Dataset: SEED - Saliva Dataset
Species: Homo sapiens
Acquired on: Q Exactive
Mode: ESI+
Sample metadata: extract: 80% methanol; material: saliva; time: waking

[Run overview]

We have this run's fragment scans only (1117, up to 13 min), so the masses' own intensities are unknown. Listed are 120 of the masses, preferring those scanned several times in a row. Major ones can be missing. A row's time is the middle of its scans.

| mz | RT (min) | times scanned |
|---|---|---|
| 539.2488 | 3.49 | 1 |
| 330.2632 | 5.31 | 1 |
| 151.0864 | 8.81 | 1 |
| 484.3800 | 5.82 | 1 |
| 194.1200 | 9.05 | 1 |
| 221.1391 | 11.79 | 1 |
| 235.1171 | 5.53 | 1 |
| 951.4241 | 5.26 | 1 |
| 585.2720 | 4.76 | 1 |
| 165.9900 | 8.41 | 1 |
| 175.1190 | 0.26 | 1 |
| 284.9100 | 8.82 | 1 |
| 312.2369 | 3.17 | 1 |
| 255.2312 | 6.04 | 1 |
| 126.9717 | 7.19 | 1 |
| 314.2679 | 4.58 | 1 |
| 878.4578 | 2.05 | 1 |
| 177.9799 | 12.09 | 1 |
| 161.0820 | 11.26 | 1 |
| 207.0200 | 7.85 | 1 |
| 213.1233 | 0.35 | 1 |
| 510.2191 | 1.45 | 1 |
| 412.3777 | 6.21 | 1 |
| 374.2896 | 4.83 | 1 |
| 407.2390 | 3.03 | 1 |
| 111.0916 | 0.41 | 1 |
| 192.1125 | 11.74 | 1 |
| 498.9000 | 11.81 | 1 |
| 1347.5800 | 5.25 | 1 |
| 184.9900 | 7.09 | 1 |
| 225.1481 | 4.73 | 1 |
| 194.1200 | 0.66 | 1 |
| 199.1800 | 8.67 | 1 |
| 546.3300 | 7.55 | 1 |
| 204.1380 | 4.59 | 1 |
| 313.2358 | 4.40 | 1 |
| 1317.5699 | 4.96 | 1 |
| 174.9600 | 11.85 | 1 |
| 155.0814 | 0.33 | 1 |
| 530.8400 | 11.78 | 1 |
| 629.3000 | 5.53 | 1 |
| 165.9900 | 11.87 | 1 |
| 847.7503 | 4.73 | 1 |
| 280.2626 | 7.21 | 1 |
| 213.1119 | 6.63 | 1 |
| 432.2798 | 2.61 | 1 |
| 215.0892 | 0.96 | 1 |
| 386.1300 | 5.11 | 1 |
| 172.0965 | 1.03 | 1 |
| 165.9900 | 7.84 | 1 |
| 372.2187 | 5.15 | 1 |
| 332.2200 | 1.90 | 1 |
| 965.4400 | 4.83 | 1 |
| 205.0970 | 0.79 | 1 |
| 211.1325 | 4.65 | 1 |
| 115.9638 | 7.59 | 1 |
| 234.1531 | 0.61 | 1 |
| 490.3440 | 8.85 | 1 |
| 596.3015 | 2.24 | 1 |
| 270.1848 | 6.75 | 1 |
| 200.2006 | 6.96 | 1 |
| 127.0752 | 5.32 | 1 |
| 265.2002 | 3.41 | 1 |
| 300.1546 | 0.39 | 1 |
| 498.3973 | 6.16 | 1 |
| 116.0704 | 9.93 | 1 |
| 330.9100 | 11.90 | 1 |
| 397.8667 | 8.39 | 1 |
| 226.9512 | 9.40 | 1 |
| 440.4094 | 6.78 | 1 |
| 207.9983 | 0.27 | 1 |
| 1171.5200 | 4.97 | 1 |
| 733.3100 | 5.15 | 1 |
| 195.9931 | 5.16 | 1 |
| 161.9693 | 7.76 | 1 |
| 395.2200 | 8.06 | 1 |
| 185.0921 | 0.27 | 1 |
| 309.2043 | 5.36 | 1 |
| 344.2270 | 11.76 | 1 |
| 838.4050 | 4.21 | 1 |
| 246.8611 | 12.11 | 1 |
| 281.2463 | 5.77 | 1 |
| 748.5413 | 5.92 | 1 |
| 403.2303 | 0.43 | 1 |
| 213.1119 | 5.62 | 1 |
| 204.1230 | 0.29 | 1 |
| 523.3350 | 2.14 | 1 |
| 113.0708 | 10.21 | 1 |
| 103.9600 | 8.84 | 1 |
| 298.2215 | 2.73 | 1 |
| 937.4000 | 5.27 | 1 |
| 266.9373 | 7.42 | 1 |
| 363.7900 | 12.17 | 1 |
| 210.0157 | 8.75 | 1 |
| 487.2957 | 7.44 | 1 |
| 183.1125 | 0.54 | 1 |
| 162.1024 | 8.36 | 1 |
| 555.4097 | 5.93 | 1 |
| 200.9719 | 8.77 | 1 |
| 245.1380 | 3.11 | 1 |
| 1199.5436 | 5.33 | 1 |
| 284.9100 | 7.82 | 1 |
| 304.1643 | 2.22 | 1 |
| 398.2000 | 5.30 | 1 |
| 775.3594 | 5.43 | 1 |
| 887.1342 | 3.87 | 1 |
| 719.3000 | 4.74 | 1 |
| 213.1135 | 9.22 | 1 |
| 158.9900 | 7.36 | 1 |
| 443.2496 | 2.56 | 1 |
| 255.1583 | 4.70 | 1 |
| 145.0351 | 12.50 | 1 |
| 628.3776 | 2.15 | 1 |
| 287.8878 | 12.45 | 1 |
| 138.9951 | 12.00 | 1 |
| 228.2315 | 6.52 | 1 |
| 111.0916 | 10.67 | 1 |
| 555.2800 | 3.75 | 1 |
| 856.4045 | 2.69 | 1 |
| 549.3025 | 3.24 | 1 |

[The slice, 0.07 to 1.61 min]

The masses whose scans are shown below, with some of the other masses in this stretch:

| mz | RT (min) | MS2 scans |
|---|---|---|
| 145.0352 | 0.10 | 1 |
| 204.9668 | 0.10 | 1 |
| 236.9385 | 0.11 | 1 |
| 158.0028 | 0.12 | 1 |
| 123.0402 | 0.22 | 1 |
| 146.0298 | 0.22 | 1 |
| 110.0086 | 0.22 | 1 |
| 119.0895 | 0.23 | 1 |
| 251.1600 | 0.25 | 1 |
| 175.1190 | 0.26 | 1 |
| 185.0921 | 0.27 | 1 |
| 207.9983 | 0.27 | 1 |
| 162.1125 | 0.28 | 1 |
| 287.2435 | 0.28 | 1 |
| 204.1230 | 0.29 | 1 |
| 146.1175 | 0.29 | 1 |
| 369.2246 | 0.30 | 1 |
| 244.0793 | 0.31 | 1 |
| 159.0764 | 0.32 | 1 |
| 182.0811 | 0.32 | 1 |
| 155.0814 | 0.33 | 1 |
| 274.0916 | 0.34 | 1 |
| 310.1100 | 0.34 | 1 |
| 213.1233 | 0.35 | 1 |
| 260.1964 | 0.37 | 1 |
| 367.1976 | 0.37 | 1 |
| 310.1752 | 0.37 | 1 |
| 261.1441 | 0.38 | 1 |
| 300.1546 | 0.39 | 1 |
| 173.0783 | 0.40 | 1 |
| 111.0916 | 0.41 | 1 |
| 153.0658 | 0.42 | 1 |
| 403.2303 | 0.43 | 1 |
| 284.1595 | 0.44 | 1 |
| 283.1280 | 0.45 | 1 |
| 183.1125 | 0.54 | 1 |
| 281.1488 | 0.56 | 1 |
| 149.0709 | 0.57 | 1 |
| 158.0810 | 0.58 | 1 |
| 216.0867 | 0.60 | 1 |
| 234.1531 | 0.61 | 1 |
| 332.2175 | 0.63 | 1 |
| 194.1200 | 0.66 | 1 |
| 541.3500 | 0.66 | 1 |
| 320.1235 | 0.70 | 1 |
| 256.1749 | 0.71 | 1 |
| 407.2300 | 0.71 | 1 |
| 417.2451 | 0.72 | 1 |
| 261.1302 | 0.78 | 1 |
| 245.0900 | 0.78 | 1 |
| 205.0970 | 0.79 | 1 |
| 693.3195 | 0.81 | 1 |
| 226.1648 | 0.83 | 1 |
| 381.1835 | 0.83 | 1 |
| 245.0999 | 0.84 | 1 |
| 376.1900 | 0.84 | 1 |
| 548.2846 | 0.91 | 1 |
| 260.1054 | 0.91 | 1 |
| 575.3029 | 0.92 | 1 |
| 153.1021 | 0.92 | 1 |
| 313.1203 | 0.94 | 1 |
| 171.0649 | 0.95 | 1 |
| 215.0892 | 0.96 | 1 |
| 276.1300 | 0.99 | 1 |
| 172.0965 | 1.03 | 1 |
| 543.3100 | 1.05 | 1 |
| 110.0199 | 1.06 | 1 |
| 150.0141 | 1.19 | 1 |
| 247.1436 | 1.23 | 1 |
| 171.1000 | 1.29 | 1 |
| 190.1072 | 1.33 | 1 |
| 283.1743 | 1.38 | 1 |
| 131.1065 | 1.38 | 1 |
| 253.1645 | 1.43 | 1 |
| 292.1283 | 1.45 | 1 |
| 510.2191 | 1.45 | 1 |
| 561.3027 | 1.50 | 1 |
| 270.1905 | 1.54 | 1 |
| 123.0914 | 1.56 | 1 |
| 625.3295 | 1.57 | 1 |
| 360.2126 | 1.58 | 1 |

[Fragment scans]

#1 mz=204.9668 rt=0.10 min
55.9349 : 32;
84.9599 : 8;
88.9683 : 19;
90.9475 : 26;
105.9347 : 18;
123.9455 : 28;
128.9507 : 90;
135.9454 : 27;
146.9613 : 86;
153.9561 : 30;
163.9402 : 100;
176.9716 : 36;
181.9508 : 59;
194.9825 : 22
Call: Reads as inorganic or metal-containing ion.

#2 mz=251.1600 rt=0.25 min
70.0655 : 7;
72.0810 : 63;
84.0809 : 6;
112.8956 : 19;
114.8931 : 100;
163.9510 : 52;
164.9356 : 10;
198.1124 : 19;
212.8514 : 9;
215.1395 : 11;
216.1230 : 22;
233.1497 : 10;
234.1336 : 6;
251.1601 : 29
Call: Ion formula probably C10H23N2O5+. Another ion of the same compound would help confirm this. Much of the strong signal is not assigned to this ion.

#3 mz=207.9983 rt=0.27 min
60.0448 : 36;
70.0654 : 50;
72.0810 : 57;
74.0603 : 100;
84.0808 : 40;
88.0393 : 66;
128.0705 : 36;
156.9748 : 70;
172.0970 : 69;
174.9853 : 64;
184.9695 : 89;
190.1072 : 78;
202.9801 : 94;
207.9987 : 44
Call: Unknown.

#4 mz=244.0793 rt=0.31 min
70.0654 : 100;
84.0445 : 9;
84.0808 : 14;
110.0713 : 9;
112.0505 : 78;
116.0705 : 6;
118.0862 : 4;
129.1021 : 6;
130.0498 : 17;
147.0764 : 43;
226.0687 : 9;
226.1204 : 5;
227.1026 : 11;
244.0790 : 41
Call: Ion C8H15NNaO6+, likely [M+Na]+ of C8H15NO6; structure open.

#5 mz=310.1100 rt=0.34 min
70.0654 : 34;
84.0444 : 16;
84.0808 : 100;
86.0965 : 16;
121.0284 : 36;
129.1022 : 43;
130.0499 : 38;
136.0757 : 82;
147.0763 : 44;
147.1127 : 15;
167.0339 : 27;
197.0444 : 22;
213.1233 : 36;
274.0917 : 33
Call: Tentatively N-acetylneuraminate, CC(=O)NC1C(O)CC(O)(C(=O)O)OC1C(O)C(O)CO or a related isomer (C11H19NO9, [M+H]+).
Peak formulas, by exact mass: 274.0917: C11H16NO7+ (loss of 2 H2O); 197.0444: C9H9O5+; 167.0339: C8H7O4+; 136.0757: C8H10NO+; 130.0499: C5H8NO3+ (loss of C6H12O6); 121.0284: C7H5O2+; 86.0965: C5H12N+; 84.0808: C5H10N+; 84.0444: C4H6NO+; 70.0654: C4H8N+
Chance of each structure for C11H19NO9 [M+H]+: N-acetylneuraminate, CC(=O)NC1C(O)CC(O)(C(=O)O)OC1C(O)C(O)CO: 0.17; Aceneuramic acid, CC(=O)NC(C(O)CC(=O)C(=O)O)C(O)C(O)C(O)CO: 0.16; CC(=O)NC1C(C(=O)O)OC(C(O)C(O)CO)C(O)C1O: 0.06; CC(=O)NC(C(O)C(O)CO)C1OC(O)(C(=O)O)CC1O: 0.04; CC(=O)NC1C(O)CC2(OC1C(O)C(O)CO)OC2(O)O: 0.04; none of these: 0.53

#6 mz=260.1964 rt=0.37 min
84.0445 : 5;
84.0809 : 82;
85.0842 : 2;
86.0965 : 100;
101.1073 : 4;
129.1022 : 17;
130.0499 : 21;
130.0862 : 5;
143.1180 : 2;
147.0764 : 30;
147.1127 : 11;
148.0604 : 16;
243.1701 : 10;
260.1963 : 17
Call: Ion C12H26N3O3+, likely [M+H]+ of C12H25N3O3; structure open.
Peak formulas, by exact mass: 260.1963: precursor; 243.1701: C12H23N2O3+ (loss of NH3); 147.1127: C6H15N2O2+ (loss of C6H11NO); 147.0764: C5H11N2O3+ (loss of C7H15N); 130.0862: C6H12NO2+ (loss of C6H14N2O); 130.0499: C5H8NO3+ (loss of C7H18N2); 129.1022: C6H13N2O+ (loss of C6H13NO2); 86.0965: C5H12N+ (loss of C7H14N2O3); 84.0809: C5H10N+ (loss of C7H16N2O3); 84.0445: C4H6NO+ (loss of C8H20N2O2)
Chance of each structure for C12H25N3O3 [M+H]+: Lysyl-Isoleucine, CCC(C)C(NC(=O)C(N)CCCCN)C(=O)O: 0.09; isoleucyl-lysine, CCC(C)C(N)C(=O)NC(CCCCN)C(=O)O: 0.05; H-Lys-Leu-OH, CC(C)CC(NC(=O)C(N)CCCCN)C(=O)O: 0.05; 6-amino-2-(2-aminohexanoylamino)hexanoic acid, CCCCC(N)C(=O)NC(CCCCN)C(=O)O: 0.03; none of these: 0.78

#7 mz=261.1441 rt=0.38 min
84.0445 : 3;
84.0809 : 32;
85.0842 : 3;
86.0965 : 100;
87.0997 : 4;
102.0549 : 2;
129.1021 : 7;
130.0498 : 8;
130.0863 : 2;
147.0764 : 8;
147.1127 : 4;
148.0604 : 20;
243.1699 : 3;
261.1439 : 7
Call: C11H20N2O5, seen as [M+H]+. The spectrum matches Leu-Glu, CC(C)CC(N)C(=O)NC(CCC(=O)O)C(=O)O (MSI level 2). Stereochemistry is not determined.
Peak formulas, by exact mass: 261.1439: precursor; 148.0604: C5H10NO4+ (loss of C6H11NO); 147.1127: C6H15N2O2+ (loss of C5H6O3); 147.0764: C5H11N2O3+ (loss of C6H10O2); 130.0863: C6H12NO2+ (loss of C5H9NO3); 130.0498: C5H8NO3+ (loss of C6H13NO2); 129.1021: C6H13N2O+ (loss of C5H8O4); 102.0549: C4H8NO2+ (loss of C7H13NO3); 86.0965: C5H12N+ (loss of C6H9NO5); 84.0809: C5H10N+ (loss of C6H11NO5); 84.0445: C4H6NO+ (loss of C7H15NO4)

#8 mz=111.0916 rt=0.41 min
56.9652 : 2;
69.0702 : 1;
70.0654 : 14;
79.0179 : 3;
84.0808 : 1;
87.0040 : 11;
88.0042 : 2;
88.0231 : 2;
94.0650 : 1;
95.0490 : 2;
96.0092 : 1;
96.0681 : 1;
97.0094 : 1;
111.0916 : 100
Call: Ion formula probably C6H11N2+.

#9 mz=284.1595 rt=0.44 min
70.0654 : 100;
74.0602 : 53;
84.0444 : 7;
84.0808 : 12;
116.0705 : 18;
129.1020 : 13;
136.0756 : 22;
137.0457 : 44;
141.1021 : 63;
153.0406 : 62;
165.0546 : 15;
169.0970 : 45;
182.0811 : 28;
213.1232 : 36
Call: Tentatively Pro-Ala-Pro, CC(NC(=O)C1CCCN1)C(=O)N1CCCC1C(=O)O or a related isomer (C13H21N3O4, [M+H]+).
Peak formulas, by exact mass: 213.1232: C10H17N2O3+ (loss of C3H5NO); 182.0811: C9H12NO3+ (loss of C4H10N2O); 169.0970: C8H13N2O2+ (loss of C5H9NO2); 165.0546: C9H9O3+ (loss of C4H13N3O); 141.1021: C7H13N2O+ (loss of C6H9NO3); 136.0756: C8H10NO+ (loss of C5H12N2O3); 129.1020: C6H13N2O+ (loss of C7H9NO3); 116.0705: C5H10NO2+ (loss of C8H12N2O2); 84.0808: C5H10N+; 84.0444: C4H6NO+; 74.0602: C3H8NO+; 70.0654: C4H8N+

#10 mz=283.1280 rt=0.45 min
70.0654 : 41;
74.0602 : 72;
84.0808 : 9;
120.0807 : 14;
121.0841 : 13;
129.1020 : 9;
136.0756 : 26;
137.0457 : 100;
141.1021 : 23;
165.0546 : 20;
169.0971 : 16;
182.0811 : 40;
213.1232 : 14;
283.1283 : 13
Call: Elutes with scan 7, and together they fit one molecule, C11H20N2O5, as [M+H]+ there and [M+Na]+ here. Without that clue: The ion is C13H19N2O5+.
Peak formulas, by exact mass: 283.1283: precursor; 213.1232: C10H17N2O3+ (loss of C3H2O2); 182.0811: C9H12NO3+ (loss of C4H7NO2); 169.0971: C8H13N2O2+ (loss of C5H6O3); 165.0546: C9H9O3+ (loss of C4H10N2O2); 141.1021: C7H13N2O+ (loss of C6H6O4); 136.0756: C8H10NO+ (loss of C5H9NO4); 129.1020: C6H13N2O+ (loss of C7H6O4); 120.0807: C8H10N+ (loss of C5H9NO5); 84.0808: C5H10N+ (loss of C8H9NO5); 74.0602: C3H8NO+; 70.0654: C4H8N+

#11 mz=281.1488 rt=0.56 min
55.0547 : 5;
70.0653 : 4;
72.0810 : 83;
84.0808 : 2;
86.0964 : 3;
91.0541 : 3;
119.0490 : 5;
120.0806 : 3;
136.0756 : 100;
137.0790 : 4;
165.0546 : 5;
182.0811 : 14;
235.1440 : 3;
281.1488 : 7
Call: Tentatively Val-Tyr, CC(C)C(N)C(=O)NC(Cc1ccc(O)cc1)C(=O)O or a related isomer (C14H20N2O4, [M+H]+).
Peak formulas, by exact mass: 281.1488: precursor; 182.0811: C9H12NO3+ (loss of C5H9NO); 165.0546: C9H9O3+ (loss of C5H12N2O); 136.0756: C8H10NO+ (loss of C6H11NO3); 119.0490: C8H7O+ (loss of C6H14N2O3); 72.0810: C4H10N+; 55.0547: C4H7+
Chance of each structure for C14H20N2O4 [M+H]+: Val-Tyr, CC(C)C(N)C(=O)NC(Cc1ccc(O)cc1)C(=O)O: 0.22; Tyrosyl-Valine, CC(C)C(NC(=O)C(N)Cc1ccc(O)cc1)C(=O)O: 0.05; none of these: 0.73

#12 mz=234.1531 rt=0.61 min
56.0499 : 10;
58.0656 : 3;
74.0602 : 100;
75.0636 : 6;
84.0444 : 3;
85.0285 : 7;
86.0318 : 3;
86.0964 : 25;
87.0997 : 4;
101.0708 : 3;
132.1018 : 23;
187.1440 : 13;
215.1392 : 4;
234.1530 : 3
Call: Ion C10H21N2O4+, likely [M+H]+ of C10H20N2O4; structure open. The selected precursor is its M+1 isotope peak.

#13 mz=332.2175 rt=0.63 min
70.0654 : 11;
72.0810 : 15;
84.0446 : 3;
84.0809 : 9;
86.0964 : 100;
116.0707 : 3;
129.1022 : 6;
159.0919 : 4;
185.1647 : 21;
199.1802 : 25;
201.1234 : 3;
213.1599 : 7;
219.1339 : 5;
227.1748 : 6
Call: Ion C15H30N3O5+, likely [M+H]+ of C15H29N3O5; structure open.
Peak formulas, by exact mass: 227.1748: C12H23N2O2+ (loss of C3H7NO3); 219.1339: C9H19N2O4+ (loss of C6H11NO); 213.1599: C11H21N2O2+ (loss of C4H9NO3); 199.1802: C11H23N2O+ (loss of C4H7NO4); 185.1647: C10H21N2O+ (loss of C5H9NO4); 159.0919: C10H11N2+; 129.1022: C6H13N2O+; 86.0964: C5H12N+; 84.0809: C5H10N+; 72.0810: C4H10N+; 70.0654: C4H8N+
Chance of each structure for C15H29N3O5 [M+H]+: Ile-Ile-Ser, CCC(C)C(N)C(=O)NC(C(=O)NC(CO)C(=O)O)C(C)CC: 0.09; Ile-Leu-Ser, CCC(C)C(N)C(=O)NC(CC(C)C)C(=O)NC(CO)C(=O)O: 0.08; Leu-Ile-Ser, CCC(C)C(NC(=O)C(N)CC(C)C)C(=O)NC(CO)C(=O)O: 0.07; Leu-Leu-Ser, CC(C)CC(N)C(=O)NC(CC(C)C)C(=O)NC(CO)C(=O)O: 0.05; none of these: 0.71

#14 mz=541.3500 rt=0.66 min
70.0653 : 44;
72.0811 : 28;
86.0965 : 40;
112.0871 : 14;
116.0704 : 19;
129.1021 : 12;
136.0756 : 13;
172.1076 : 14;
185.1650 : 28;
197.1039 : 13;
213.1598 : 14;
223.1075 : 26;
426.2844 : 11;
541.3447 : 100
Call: Low-mass fragments fit 172.1076 C7H14N3O2+, 116.0704 C5H10NO2+, 86.0965 C5H12N+, 72.0811 C4H10N+, 70.0653 C4H8N+. Often a marker: 86.0965 (leucine or isoleucine immonium), 70.0653 (proline immonium); isomers are possible.

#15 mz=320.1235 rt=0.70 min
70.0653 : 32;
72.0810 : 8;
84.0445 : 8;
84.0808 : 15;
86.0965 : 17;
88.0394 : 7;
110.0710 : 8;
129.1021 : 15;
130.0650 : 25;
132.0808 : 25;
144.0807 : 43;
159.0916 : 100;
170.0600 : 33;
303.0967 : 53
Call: [M+H]+ of C15H17N3O5; probably Tryptophyl-Aspartate, NC(Cc1c[nH]c2ccccc12)C(=O)NC(CC(=O)O)C(=O)O or a near isomer.
Peak formulas, by exact mass: 303.0967: C15H15N2O5+ (loss of NH3); 170.0600: C11H8NO+ (loss of C4H10N2O4); 159.0916: C10H11N2+ (loss of C5H7NO5); 144.0807: C10H10N+ (loss of C5H8N2O5); 132.0808: C9H10N+ (loss of C6H8N2O5); 130.0650: C9H8N+ (loss of C6H10N2O5); 129.1021: C6H13N2O+ (loss of C9H5NO4); 110.0710: C5H8N3+; 88.0394: C3H6NO2+; 86.0965: C5H12N+; 84.0808: C5H10N+; 84.0445: C4H6NO+; 72.0810: C4H10N+; 70.0653: C4H8N+

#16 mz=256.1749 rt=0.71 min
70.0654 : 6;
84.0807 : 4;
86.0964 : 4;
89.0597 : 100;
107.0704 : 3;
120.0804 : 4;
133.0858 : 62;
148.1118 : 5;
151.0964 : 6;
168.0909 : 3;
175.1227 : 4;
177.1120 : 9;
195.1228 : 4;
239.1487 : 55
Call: [M+NH4]+ of C10H22O6; probably pentaethylene glycol, OCCOCCOCCOCCOCCO or a near isomer.
Peak formulas, by exact mass: 239.1487: C10H23O6+ (loss of NH3); 177.1120: C8H17O4+; 151.0964: C6H15O4+ (loss of C4H11NO2); 133.0858: C6H13O3+; 89.0597: C4H9O2+
Chance of each structure for C10H22O6 [M+NH4]+: pentaethylene glycol, OCCOCCOCCOCCOCCO: 0.45; none of these: 0.55

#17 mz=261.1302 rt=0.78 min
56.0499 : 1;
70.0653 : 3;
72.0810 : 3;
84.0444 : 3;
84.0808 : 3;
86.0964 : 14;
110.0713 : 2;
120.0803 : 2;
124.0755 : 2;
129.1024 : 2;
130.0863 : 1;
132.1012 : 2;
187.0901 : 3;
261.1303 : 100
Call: Elutes with scan 16, and the two masses fit one molecule, C10H22O6, as [M+NH4]+ there and [M+Na]+ here. Going by this scan only: Low-mass fragments fit 120.0803 C8H10N+, 86.0964 C5H12N+, 84.0808 C5H10N+, 56.0499 C3H6N+. Often a marker: 86.0964 (leucine or isoleucine immonium), 84.0808 (lysine or pipecolate immonium); isomers are possible.

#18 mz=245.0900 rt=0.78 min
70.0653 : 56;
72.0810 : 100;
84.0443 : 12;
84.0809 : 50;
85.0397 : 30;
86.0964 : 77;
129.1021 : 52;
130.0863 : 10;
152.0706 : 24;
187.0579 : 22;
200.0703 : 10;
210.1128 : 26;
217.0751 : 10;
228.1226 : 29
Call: Tentatively Glycyl-phenylalanine, NCC(=O)NC(Cc1ccccc1)C(=O)O or a related isomer (C11H14N2O3, [M+Na]+). Another ion of the same compound would help confirm this.
Peak formulas, by exact mass: 152.0706: C8H10NO2+ (loss of C3H4NNaO); 130.0863: C6H12NO2+ (loss of C5H2NNaO); 86.0964: C5H12N+ (loss of C6H2NNaO3); 85.0397: C3H5N2O+ (loss of C8H9NaO2); 84.0809: C5H10N+ (loss of C6H4NNaO3); 84.0443: C4H6NO+ (loss of C7H8NNaO2); 72.0810: C4H10N+ (loss of C7H4NNaO3); 70.0653: C4H8N+ (loss of C7H6NNaO3)

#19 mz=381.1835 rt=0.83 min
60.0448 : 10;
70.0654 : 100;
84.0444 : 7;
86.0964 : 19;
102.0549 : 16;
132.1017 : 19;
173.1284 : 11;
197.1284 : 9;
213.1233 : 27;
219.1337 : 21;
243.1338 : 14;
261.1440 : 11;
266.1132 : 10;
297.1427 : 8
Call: Ion C15H29N2O9+, likely [M+H]+ of C15H28N2O9; structure open. This scan alone may not settle the call.
Peak formulas, by exact mass: 297.1427: C14H21N2O5+; 266.1132: C14H18O5+•; 261.1440: C11H21N2O5+ (loss of C4H8O4); 243.1338: C11H19N2O4+ (loss of C4H10O5); 219.1337: C9H19N2O4+ (loss of C6H10O5); 213.1233: C10H17N2O3+ (loss of C5H12O6); 197.1284: C10H17N2O2+ (loss of C5H12O7); 173.1284: C8H17N2O2+; 132.1017: C6H14NO2+; 102.0549: C4H8NO2+; 86.0964: C5H12N+; 84.0444: C4H6NO+; 70.0654: C4H8N+; 60.0448: C2H6NO+

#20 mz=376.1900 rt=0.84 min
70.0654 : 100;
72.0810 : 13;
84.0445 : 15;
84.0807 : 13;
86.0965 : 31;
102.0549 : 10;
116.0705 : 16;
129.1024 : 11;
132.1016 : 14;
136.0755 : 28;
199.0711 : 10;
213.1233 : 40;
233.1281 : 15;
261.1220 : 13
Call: Ion formula probably C16H30N3O5S+. This scan alone may not settle the call.
Peak formulas, by exact mass: 261.1220: C14H17N2O3+; 233.1281: C13H17N2O2+; 213.1233: C10H17N2O3+ (loss of C6H13NO2S); 199.0711: C8H11N2O4+ (loss of C8H19NOS); 136.0755: C8H10NO+; 132.1016: C6H14NO2+; 129.1024: C6H13N2O+; 116.0705: C5H10NO2+; 102.0549: C4H8NO2+; 86.0965: C5H12N+; 84.0807: C5H10N+; 84.0445: C4H6NO+; 72.0810: C4H10N+; 70.0654: C4H8N+

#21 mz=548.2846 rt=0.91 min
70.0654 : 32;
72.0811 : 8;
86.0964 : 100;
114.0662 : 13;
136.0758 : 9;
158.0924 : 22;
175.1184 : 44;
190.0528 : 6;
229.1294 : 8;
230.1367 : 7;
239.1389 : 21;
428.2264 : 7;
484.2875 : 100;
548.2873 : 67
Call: Low-mass fragments fit 136.0758 C8H10NO+, 86.0964 C5H12N+, 72.0811 C4H10N+, 70.0654 C4H8N+. Often a marker: 86.0964 (leucine or isoleucine immonium), 70.0654 (proline immonium); isomers are possible.

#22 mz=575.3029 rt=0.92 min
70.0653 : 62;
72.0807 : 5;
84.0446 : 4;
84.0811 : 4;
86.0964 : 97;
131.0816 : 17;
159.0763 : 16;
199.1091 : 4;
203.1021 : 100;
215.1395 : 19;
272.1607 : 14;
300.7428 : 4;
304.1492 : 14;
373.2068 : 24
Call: Low-mass fragments fit 159.0763 C6H11N2O3+, 86.0964 C5H12N+, 70.0653 C4H8N+. Often a marker: 86.0964 (leucine or isoleucine immonium), 70.0653 (proline immonium); isomers are possible.

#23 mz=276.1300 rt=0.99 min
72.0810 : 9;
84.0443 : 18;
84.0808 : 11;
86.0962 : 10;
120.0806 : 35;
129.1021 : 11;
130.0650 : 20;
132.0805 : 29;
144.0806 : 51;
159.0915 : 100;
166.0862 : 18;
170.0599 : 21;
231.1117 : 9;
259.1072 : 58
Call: Low-mass fragments fit 132.0805 C9H10N+, 120.0806 C8H10N+, 86.0962 C5H12N+, 84.0808 C5H10N+, 84.0443 C4H6NO+, 72.0810 C4H10N+. Often a marker: 120.0806 (phenylalanine immonium), 84.0443 (glutamate or glutamine fragment); isomers are possible.

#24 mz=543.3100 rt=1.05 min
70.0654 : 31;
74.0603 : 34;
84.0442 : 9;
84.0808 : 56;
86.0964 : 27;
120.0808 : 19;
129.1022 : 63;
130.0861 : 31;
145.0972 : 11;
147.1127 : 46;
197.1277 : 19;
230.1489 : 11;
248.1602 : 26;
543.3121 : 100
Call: Ion C24H43N6O8+, likely [M+H]+ of C24H42N6O8; structure open.
Peak formulas, by exact mass: 543.3121: precursor; 248.1602: C10H22N3O4+; 230.1489: C10H20N3O3+; 197.1277: C10H17N2O2+; 147.1127: C6H15N2O2+; 145.0972: C6H13N2O2+; 130.0861: C6H12NO2+; 129.1022: C6H13N2O+; 120.0808: C8H10N+; 86.0964: C5H12N+; 84.0808: C5H10N+; 84.0442: C4H6NO+; 74.0603: C3H8NO+; 70.0654: C4H8N+
Chance of each structure for C24H42N6O8 [M+H]+: CC(C)CC(NC(=O)C1CCC(=O)N1)C(=O)NC(C)C(=O)NC(C(=O)NC(CCCCN)C(=O)O)C(C)O (in silico): 0.11; none of these: 0.89

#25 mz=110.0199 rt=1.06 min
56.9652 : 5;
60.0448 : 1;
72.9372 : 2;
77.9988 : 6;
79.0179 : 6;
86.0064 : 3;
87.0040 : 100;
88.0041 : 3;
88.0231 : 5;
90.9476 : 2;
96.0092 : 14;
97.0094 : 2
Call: Reads as inorganic or metal-containing ion.

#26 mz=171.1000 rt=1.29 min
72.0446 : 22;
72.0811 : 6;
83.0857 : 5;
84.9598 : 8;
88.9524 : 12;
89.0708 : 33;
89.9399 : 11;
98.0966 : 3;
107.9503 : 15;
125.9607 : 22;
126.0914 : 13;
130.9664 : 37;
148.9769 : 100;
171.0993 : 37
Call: Ion formula probably C7H16NaO3+. Another ion of the same compound would help confirm this. Much of the strong signal is not assigned to this ion.

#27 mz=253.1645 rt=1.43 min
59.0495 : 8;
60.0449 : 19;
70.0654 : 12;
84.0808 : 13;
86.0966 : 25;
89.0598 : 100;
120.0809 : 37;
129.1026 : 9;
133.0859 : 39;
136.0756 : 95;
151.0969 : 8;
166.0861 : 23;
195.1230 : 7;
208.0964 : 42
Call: Low-mass fragments fit 129.1026 C6H13N2O+, 120.0809 C8H10N+, 89.0598 C4H9O2+, 86.0966 C5H12N+, 84.0808 C5H10N+, 70.0654 C4H8N+, 60.0449 C2H6NO+, 59.0495 C3H7O+. Often a marker: 120.0809 (phenylalanine immonium), 89.0598 (polyethylene glycol unit), 86.0966 (leucine or isoleucine immonium); isomers are possible.

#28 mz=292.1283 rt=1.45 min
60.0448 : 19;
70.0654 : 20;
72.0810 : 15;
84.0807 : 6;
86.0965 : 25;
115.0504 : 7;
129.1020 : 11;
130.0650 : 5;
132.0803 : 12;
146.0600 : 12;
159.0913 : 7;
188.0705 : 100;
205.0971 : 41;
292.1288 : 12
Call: [M+H]+ of C14H17N3O4; probably NC(CO)C(=O)NC(Cc1c[nH]c2ccccc12)C(=O)O or a near isomer. Class: Carboxylic acids and derivatives.
Peak formulas, by exact mass: 292.1288: precursor; 205.0971: C11H13N2O2+ (loss of C3H5NO2); 188.0705: C11H10NO2+ (loss of C3H8N2O2); 159.0913: C10H11N2+ (loss of C4H7NO4); 146.0600: C9H8NO+ (loss of C5H10N2O3); 132.0803: C9H10N+ (loss of C5H8N2O4); 130.0650: C9H8N+ (loss of C5H10N2O4); 129.1020: C6H13N2O+ (loss of C8H5NO3); 115.0504: C4H7N2O2+ (loss of C10H11NO2); 86.0965: C5H12N+; 84.0807: C5H10N+; 72.0810: C4H10N+; 70.0654: C4H8N+; 60.0448: C2H6NO+

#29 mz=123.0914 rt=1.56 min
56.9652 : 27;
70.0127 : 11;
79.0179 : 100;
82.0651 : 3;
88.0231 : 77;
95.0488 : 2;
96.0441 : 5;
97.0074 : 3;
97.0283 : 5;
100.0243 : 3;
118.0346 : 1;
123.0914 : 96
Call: Ion formula probably C7H11N2+. This scan alone may not settle the call. Much of the strong signal is not assigned to this ion.

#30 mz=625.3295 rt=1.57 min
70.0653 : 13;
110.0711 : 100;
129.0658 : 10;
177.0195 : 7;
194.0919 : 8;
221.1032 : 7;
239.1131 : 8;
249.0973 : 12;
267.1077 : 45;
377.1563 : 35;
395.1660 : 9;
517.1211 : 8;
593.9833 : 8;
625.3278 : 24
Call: Ion C27H45N8O9+, likely [M+H]+ of C27H44N8O9; structure open. This scan alone may not settle the call.
Peak formulas, by exact mass: 625.3278: precursor; 395.1660: C16H23N6O6+; 221.1032: C10H13N4O2+; 194.0919: C9H12N3O2+; 129.0658: C5H9N2O2+; 110.0711: C5H8N3+; 70.0653: C4H8N+

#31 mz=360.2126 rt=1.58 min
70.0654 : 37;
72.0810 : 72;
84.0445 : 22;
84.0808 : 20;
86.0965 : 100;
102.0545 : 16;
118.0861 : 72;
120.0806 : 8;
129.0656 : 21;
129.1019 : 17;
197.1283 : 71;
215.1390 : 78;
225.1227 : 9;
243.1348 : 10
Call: Tentatively Glu-Ile-Val, CCC(C)C(NC(=O)C(N)CCC(=O)O)C(=O)NC(C(=O)O)C(C)C or a related isomer (C16H29N3O6, [M+H]+).
Peak formulas, by exact mass: 243.1348: C11H19N2O4+ (loss of C5H11NO2); 225.1227: C11H17N2O3+ (loss of C5H13NO3); 215.1390: C10H19N2O3+ (loss of C6H11NO3); 197.1283: C10H17N2O2+ (loss of C6H13NO4); 129.1019: C6H13N2O+; 129.0656: C5H9N2O2+; 120.0806: C8H10N+; 118.0861: C5H12NO2+; 102.0545: C4H8NO2+; 86.0965: C5H12N+; 84.0808: C5H10N+; 84.0445: C4H6NO+; 72.0810: C4H10N+; 70.0654: C4H8N+
Chance of each structure for C16H29N3O6 [M+H]+: Glu-Ile-Val, CCC(C)C(NC(=O)C(N)CCC(=O)O)C(=O)NC(C(=O)O)C(C)C: 0.34; Glu-Leu-Val, CC(C)CC(NC(=O)C(N)CCC(=O)O)C(=O)NC(C(=O)O)C(C)C: 0.09; none of these: 0.57

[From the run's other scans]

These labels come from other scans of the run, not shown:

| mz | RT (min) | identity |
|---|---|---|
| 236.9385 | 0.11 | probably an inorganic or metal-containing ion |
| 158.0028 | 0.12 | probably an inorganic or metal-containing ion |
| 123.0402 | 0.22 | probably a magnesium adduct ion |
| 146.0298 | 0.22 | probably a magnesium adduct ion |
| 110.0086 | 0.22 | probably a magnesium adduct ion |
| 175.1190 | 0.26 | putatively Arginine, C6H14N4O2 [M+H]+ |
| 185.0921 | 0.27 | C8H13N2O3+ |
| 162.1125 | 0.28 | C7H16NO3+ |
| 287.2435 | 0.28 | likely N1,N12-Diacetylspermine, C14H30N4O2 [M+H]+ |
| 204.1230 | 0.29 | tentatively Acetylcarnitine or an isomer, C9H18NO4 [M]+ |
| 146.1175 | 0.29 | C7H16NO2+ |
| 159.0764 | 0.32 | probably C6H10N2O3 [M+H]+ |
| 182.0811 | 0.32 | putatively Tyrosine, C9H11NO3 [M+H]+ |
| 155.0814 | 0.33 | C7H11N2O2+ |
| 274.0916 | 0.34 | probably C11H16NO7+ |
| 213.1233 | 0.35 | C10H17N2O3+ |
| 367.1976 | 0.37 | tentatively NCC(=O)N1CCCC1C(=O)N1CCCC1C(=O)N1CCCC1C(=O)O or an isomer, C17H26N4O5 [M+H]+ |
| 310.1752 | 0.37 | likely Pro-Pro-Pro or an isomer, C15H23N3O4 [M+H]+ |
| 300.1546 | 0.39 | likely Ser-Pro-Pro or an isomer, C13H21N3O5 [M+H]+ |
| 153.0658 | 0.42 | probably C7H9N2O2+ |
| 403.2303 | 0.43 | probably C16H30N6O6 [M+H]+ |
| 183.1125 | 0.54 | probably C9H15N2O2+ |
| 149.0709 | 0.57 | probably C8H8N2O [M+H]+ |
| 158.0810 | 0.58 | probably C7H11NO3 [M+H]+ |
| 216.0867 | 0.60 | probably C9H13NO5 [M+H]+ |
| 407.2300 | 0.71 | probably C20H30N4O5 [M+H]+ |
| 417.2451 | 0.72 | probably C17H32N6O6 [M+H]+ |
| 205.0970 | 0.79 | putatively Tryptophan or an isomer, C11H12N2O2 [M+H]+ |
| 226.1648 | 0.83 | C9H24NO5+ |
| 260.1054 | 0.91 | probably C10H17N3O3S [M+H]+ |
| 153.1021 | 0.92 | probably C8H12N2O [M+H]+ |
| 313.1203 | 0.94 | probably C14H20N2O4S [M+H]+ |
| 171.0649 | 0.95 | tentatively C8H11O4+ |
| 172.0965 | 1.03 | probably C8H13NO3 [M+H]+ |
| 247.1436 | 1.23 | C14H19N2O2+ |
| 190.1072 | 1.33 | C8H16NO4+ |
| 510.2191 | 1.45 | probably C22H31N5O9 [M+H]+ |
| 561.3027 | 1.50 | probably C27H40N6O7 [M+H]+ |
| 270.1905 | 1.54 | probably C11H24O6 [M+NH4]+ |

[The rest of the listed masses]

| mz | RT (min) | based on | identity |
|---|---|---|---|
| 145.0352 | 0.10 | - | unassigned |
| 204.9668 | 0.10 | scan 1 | probably an inorganic or metal-containing ion |
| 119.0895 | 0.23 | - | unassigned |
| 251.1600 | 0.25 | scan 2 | tentatively C10H23N2O5+ (the spectrum may be mixed) |
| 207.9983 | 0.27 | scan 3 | unassigned |
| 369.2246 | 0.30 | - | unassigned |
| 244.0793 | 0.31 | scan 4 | probably C8H15NO6 [M+Na]+ |
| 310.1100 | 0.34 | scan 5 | tentatively N-acetylneuraminate or an isomer, C11H19NO9 [M+H]+ |
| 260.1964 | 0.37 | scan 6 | probably C12H25N3O3 [M+H]+ |
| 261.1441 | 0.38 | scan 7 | putatively Leu-Glu or an isomer, C11H20N2O5 [M+H]+ |
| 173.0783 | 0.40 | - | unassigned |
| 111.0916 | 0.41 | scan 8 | tentatively C6H11N2+ |
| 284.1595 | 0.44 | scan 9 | tentatively Pro-Ala-Pro or an isomer, C13H21N3O4 [M+H]+ |
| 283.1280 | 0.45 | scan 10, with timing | C13H19N2O5+, though it may just be [M+Na]+ of the molecule that gives 261.1441 (putatively Leu-Glu or an isomer) |
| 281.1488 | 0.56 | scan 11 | tentatively Val-Tyr or an isomer, C14H20N2O4 [M+H]+ |
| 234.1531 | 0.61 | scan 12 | perhaps an isotope peak of C10H21N2O4+ |
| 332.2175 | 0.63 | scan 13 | probably C15H29N3O5 [M+H]+ |
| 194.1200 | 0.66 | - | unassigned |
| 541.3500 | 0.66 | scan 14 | unassigned |
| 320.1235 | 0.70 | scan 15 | likely Tryptophyl-Aspartate or an isomer, C15H17N3O5 [M+H]+ |
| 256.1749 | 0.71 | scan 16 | likely pentaethylene glycol or an isomer, C10H22O6 [M+NH4]+, usually a lab contaminant |
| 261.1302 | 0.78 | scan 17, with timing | probably [M+Na]+ of the molecule that gives 256.1749 (likely pentaethylene glycol or an isomer), usually a lab contaminant |
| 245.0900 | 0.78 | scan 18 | tentatively Glycyl-phenylalanine or an isomer, C11H14N2O3 [M+Na]+ |
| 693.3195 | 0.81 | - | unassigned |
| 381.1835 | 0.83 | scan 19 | probably C15H28N2O9 [M+H]+ |
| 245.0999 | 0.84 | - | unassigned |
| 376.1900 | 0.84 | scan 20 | tentatively C16H30N3O5S+ |
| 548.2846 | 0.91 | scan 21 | unassigned |
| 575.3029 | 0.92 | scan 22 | unassigned |
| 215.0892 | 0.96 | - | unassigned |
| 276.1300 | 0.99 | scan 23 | unassigned |
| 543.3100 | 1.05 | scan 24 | probably C24H42N6O8 [M+H]+ |
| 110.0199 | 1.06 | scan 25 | probably an inorganic or metal-containing ion |
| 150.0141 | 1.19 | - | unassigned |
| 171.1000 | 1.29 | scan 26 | tentatively C7H16NaO3+ (the spectrum may be mixed) |
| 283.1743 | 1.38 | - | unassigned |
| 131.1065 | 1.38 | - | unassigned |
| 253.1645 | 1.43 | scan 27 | unassigned |
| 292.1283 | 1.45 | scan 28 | likely NC(CO)C(=O)NC(Cc1c[nH]c2ccccc12)C(=O)O or an isomer, C14H17N3O4 [M+H]+ |
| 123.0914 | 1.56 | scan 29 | tentatively C7H11N2+ (the spectrum may be mixed) |
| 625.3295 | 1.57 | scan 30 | probably C27H44N8O9 [M+H]+ |
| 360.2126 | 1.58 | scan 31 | tentatively Glu-Ile-Val or an isomer, C16H29N3O6 [M+H]+ |

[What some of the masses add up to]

- At 0.71 min, 2 masses probably come from one molecule, likely pentaethylene glycol or an isomer (C10H22O6), usually a lab contaminant: 256.1749 [M+NH4]+ and 261.1302 [M+Na]+.